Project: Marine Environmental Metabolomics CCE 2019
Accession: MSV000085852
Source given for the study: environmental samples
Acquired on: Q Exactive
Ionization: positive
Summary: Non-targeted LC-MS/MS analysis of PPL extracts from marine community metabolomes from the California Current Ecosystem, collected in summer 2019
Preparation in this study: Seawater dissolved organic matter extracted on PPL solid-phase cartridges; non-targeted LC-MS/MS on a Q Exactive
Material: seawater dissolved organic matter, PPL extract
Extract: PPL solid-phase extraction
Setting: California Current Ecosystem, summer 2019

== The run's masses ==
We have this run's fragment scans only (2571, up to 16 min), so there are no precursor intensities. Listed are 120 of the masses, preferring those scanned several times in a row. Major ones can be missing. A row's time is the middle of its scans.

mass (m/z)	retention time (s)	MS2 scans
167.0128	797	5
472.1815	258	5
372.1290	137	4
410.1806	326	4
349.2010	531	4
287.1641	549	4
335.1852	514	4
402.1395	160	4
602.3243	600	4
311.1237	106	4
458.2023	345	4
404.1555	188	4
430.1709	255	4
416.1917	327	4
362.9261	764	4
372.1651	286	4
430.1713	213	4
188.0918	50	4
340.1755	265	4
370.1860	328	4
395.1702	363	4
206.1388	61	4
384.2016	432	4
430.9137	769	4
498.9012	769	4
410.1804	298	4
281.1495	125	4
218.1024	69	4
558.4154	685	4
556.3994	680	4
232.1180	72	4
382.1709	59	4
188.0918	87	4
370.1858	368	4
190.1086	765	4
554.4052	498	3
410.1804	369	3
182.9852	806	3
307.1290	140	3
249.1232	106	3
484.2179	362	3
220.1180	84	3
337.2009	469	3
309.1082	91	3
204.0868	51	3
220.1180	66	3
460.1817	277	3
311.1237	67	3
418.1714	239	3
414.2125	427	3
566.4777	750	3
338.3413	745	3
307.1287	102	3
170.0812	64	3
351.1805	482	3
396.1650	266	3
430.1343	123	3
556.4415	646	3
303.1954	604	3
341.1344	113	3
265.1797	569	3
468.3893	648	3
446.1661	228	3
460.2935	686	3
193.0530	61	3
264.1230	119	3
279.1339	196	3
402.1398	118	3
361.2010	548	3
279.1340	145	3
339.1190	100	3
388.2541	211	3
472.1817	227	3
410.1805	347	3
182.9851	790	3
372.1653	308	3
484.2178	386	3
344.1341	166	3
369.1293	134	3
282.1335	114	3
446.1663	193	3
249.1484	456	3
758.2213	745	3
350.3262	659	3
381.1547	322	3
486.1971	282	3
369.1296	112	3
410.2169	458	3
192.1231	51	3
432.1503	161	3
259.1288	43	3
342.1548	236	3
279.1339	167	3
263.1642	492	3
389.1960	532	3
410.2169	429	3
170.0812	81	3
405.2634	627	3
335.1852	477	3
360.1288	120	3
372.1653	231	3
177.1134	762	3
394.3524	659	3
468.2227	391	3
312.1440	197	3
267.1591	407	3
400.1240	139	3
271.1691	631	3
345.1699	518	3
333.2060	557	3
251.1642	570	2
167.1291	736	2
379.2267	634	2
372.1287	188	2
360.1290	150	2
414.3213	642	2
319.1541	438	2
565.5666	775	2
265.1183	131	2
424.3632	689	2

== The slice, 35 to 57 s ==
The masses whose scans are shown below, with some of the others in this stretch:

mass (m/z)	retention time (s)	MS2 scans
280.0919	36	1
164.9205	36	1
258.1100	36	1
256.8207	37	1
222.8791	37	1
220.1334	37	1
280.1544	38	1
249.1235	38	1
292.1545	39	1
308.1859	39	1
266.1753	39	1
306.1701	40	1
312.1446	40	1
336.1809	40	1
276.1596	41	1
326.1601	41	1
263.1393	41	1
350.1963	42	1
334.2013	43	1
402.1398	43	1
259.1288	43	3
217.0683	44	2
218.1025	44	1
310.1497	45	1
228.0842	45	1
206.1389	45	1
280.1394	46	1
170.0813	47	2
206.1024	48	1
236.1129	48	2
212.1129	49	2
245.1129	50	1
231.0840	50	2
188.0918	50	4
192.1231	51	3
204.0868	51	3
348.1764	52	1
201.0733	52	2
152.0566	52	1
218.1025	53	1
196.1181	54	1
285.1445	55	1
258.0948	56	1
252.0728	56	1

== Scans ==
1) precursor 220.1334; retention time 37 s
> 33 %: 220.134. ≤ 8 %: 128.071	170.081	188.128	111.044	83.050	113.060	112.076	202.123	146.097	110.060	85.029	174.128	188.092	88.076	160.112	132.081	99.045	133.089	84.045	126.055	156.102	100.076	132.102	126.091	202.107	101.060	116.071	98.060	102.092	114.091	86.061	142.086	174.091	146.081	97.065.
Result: Neutral losses: H2O to 202.123, CH2O2 to 174.128, C2H4O2 to 160.112, C6H6 to 142.086. Peaks explained: 128.071 C6H10NO2+, 111.044 C6H7O2+. Ion C13H18NO2+, likely [M+H]+ of C13H17NO2; structure open.

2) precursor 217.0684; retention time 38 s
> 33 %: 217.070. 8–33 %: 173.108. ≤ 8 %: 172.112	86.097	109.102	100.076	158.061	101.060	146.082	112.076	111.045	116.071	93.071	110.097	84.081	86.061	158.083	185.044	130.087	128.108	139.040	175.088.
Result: Ion formula probably C7H14NaO6+. A better scan would help confirm this.

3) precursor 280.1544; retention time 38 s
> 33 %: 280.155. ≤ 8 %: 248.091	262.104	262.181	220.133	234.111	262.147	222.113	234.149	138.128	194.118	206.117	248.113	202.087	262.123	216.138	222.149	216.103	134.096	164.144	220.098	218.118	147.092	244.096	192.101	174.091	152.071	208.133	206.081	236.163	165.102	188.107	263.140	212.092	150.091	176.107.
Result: Neutral losses: CH2O2 to 234.149, C2H4O2 to 220.133, C5H8 to 212.092, C6H10O4 to 134.096. Ion formula probably C15H22NO4+. A better scan would help confirm this.

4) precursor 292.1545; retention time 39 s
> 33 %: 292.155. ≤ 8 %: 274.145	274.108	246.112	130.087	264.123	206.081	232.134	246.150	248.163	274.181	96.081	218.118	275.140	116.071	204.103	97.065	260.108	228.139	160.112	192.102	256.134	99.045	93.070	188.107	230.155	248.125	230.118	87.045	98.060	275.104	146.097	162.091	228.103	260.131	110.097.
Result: Neutral losses: H2O to 274.145, CH2O2 to 246.150, C2H4O2 to 232.134, CH2O2 + H2O to 228.139. Fragment formulas: 274.145 C16H20NO3+, 246.150 C15H20NO2+, 232.134 C14H18NO2+, 206.081 C11H12NO3+, 130.087 C6H12NO2+, 96.081 C6H10N+. Ion C16H22NO4+, likely [M+H]+ of C16H21NO4; structure open.

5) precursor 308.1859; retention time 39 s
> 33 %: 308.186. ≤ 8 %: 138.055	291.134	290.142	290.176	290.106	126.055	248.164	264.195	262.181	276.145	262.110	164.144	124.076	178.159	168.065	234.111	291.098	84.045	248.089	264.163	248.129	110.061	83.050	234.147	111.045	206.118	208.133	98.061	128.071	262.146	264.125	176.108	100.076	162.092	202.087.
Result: Neutral losses: H2O to 290.176, CH2O2 to 262.181, C2H6O to 262.146, C2H4O2 to 248.164. Ion C17H26NO4+, likely [M+H]+ of C17H25NO4; structure open. A better scan would help confirm this.

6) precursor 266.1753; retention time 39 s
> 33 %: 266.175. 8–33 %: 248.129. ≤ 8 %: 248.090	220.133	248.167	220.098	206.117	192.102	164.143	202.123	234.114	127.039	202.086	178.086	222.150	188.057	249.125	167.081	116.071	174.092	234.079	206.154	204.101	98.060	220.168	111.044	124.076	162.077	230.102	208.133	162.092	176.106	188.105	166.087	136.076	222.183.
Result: Fragments: 206.117 C12H16NO2+, 202.123 C13H16NO+, 192.102 C11H14NO2+, 178.086 C10H12NO2+, 164.143 C11H18N+, 127.039 C6H7O3+. Ion formula probably C15H24NO3+.

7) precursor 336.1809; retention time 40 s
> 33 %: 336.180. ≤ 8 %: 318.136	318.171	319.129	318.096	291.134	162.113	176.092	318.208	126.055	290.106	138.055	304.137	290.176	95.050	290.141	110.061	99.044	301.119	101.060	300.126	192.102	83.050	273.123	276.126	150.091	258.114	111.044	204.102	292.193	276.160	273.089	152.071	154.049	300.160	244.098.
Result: Neutral losses: H2O to 318.171, CO2 to 292.193, CH2O2 to 290.176, C2H6O to 290.141. Ion formula probably C18H26NO5+. A better scan would help confirm this.

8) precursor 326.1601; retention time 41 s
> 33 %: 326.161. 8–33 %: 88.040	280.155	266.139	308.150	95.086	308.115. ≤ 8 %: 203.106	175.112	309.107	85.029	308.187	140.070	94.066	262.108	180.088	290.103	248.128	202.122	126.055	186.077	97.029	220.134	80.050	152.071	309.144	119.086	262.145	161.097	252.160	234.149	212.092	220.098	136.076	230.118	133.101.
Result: Neutral losses: H2O to 308.150, CH2O2 to 280.155, C2H4O2 to 266.139, CH2O2 + H2O to 262.145. Ion formula probably C16H24NO6+. A better scan would help confirm this.

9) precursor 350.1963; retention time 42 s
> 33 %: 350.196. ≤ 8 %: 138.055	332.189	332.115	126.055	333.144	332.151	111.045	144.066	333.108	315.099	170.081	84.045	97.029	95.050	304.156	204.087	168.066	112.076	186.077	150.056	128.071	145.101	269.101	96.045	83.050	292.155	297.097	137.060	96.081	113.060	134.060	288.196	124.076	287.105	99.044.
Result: Neutral losses: C2H6O to 304.156. Ion formula probably C19H28NO5+. A better scan would help confirm this.
Structure candidates for C19H27NO5 [M+H]+, most likely first:
  COc1cc2c(cc1OC)C1CC(O)C(CC(C)C(=O)O)CN1CC2, p=12%
  not listed, p=88%

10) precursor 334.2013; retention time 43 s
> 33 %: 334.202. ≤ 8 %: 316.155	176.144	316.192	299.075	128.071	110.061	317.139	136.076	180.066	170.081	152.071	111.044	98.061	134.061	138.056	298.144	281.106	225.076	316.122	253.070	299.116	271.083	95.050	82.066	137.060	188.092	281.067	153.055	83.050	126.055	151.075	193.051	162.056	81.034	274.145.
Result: Neutral losses: H2O to 316.192. Assigned product ions: 316.192 C19H26NO3+, 176.144 C12H18N+, 128.071 C6H10NO2+. Ion formula probably C19H28NO4+.

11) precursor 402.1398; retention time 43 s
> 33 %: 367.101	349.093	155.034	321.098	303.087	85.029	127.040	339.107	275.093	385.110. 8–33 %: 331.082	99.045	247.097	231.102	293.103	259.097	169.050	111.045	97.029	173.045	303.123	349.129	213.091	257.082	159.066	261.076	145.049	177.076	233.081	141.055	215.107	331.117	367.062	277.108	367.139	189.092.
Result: Fragment formulas: 349.093 C17H17O8+, 321.098 C16H17O7+, 303.087 C16H15O6+, 155.034 C7H7O4+, 127.040 C6H7O3+, 85.029 C4H5O2+. Ion C17H24NO10+, likely [M+NH4]+ of C17H20O10; structure open.

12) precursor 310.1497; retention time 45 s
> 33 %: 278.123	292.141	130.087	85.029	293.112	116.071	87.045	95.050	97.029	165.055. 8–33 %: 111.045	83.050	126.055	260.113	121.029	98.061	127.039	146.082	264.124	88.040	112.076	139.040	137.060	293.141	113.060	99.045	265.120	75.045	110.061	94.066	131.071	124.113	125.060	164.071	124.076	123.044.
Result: Neutral losses: H2O to 292.141, C6H12O6 to 130.087. Fragments: 292.141 C12H22NO7+, 130.087 C6H12NO2+, 116.071 C5H10NO2+, 85.029 C4H5O2+. Ion C12H24NO8+, likely [M+H]+ of C12H23NO8; structure open.

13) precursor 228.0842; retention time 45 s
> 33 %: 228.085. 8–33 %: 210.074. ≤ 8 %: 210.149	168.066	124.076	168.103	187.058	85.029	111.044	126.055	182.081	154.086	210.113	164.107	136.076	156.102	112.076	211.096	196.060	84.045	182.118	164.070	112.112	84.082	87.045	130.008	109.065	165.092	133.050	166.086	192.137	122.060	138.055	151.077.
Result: Neutral losses: H2O to 210.074. Peaks explained: 210.074 C8H13NNaO4+, 168.066 C8H10NO3+, 124.076 C7H10NO+. Ion C8H15NNaO5+, likely [M+Na]+ of C8H15NO5; structure open.

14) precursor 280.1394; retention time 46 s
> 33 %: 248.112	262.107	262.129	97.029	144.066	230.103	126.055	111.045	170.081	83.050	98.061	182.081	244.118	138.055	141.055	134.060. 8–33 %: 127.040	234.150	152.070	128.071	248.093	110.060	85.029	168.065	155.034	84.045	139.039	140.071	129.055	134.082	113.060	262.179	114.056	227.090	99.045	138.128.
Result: Neutral losses: H2O to 262.129, C6H10O4 to 134.082. Peaks explained: 262.129 C11H20NO6+, 144.066 C6H10NO3+, 97.029 C5H5O2+. Ion formula probably C11H22NO7+.

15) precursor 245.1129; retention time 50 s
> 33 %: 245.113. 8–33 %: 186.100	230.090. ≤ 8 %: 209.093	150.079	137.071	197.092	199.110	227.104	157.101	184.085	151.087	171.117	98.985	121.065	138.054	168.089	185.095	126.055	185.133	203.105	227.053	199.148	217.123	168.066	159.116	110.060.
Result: Neutral losses: 2 H2O to 209.093. Fragments: 209.093 C10H13N2O3+, 197.092 C9H13N2O3+, 151.087 C8H11N2O+, 137.071 C7H9N2O+. Likely Palythine, COC1=C(NCC(=O)O)CC(O)(CO)CC1=N (C10H16N2O5, [M+H]+). Likely class: Carboxylic acids and derivatives.
Structure candidates for C10H16N2O5 [M+H]+, most likely first:
  Palythine, COC1=C(NCC(=O)O)CC(O)(CO)CC1=N, p=77%
  not listed, p=23%

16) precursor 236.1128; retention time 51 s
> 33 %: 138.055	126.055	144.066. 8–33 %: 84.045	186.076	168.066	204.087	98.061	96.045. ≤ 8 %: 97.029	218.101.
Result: Neutral losses: CH4O to 204.087. [M+H]+ of C9H17NO6; probably Methyl 2-acetamido-2-deoxy-glucopyranoside, COC1OC(CO)C(O)C(O)C1NC(C)=O or a near isomer. Likely class: Organooxygen compounds.
Structure candidates for C9H17NO6 [M+H]+, most likely first:
  Methyl 2-acetamido-2-deoxy-glucopyranoside, COC1OC(CO)C(O)C(O)C1NC(C)=O, p=29%
  COC1OC(CO)C(O)C(NC(C)=O)C1O, p=4%
  COC1OC(C(O)CO)C(O)C1NC(C)=O, p=3%
  not listed, p=64%

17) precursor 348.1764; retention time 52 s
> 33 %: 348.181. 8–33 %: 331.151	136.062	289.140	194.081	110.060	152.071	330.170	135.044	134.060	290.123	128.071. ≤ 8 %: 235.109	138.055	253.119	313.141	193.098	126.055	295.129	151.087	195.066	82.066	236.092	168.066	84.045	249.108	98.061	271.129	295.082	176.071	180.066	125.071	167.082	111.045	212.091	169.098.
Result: Neutral losses: NH3 to 331.151, H2O + NH3 to 313.141. Fragments with one fitting formula: 152.071 C8H10NO2+, 136.062 C5H6N5+, 128.071 C6H10NO2+, 126.055 C6H8NO2+, 110.060 C6H8NO+. No formula scored well. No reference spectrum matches.

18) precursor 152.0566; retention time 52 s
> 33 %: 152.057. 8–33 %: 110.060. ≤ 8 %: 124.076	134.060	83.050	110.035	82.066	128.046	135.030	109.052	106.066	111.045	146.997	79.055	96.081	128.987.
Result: Fragment formulas: 135.030 C5H3N4O+, 110.035 C4H4N3O+, 109.052 C4H5N4+. The ion is C5H6N5O+.

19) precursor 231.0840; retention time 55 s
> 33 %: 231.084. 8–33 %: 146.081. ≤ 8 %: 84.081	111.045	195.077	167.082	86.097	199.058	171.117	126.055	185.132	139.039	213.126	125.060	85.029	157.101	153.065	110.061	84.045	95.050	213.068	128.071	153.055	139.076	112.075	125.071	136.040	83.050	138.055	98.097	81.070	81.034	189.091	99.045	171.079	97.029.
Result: Neutral losses: CH4O to 199.058. Fragments with one fitting formula: 171.117 C13H15+, 167.082 C8H11N2O2+, 126.055 C6H8NO2+, 110.061 C6H8NO+, 84.081 C5H10N+. No formula scored well. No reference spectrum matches.

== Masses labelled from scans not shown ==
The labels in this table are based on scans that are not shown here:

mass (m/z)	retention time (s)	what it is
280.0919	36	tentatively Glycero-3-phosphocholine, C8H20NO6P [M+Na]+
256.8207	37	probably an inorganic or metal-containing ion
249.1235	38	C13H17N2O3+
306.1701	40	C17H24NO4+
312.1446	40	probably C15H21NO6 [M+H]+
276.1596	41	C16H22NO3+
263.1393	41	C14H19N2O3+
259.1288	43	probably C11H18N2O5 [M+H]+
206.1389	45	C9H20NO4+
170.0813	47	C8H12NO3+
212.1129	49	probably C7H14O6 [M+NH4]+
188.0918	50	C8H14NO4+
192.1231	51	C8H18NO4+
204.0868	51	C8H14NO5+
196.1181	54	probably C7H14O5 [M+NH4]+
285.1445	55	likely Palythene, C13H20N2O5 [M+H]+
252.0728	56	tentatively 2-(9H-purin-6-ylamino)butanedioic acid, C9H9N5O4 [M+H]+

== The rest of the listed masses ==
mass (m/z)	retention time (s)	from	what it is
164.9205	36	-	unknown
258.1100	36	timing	probably [M+H]+ of the molecule that gives 280.0919 (tentatively Glycero-3-phosphocholine)
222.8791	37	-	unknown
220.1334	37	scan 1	probably C13H17NO2 [M+H]+
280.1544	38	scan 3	tentatively C15H22NO4+
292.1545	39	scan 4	probably C16H21NO4 [M+H]+
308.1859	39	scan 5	probably C17H25NO4 [M+H]+
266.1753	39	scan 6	tentatively C15H24NO3+
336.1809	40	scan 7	tentatively C18H26NO5+
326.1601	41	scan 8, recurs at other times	tentatively C16H24NO6+ (perhaps background, or a peak's tail)
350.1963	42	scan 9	tentatively C19H28NO5+
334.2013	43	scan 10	tentatively C19H28NO4+
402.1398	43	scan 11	probably C17H20O10 [M+NH4]+
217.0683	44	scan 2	tentatively C7H14NaO6+
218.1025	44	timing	probably [M+H-H2O]+ of the molecule that gives 236.1129 (likely Methyl 2-acetamido-2-deoxy-glucopyranoside or an isomer)
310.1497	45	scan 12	probably C12H23NO8 [M+H]+
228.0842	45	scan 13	probably C8H15NO5 [M+Na]+
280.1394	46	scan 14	tentatively C11H22NO7+
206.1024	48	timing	probably [M+H]+ of the molecule that gives 228.0842 (C8H15NO5)
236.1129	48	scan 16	likely Methyl 2-acetamido-2-deoxy-glucopyranoside or an isomer, C9H17NO6 [M+H]+
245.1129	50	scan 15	likely Palythine, C10H16N2O5 [M+H]+
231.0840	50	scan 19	unknown
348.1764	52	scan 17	unknown
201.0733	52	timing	probably [M+Na]+ of the molecule that gives 196.1181 (C7H14O5)
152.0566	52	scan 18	probably C5H6N5O+
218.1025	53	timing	probably [M+H-H2O]+ of the molecule that gives 236.1129 (likely Methyl 2-acetamido-2-deoxy-glucopyranoside or an isomer)
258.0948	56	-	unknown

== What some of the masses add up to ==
- At 36 s, 2 masses probably come from one molecule, tentatively Glycero-3-phosphocholine (C8H20NO6P): 280.0919 [M+Na]+ and 258.1100 [M+H]+.
- At 45 s, 2 masses probably come from one molecule, C8H15NO5: 228.0842 [M+Na]+ and 206.1024 [M+H]+.
- At 48 s, 3 masses probably come from one molecule, likely Methyl 2-acetamido-2-deoxy-glucopyranoside or an isomer (C9H17NO6): 236.1129 [M+H]+, 218.1025 [M+H-H2O]+ and 218.1025 [M+H-H2O]+.
- At 54 s, 2 masses probably come from one molecule, C7H14O5: 196.1181 [M+NH4]+ and 201.0733 [M+Na]+.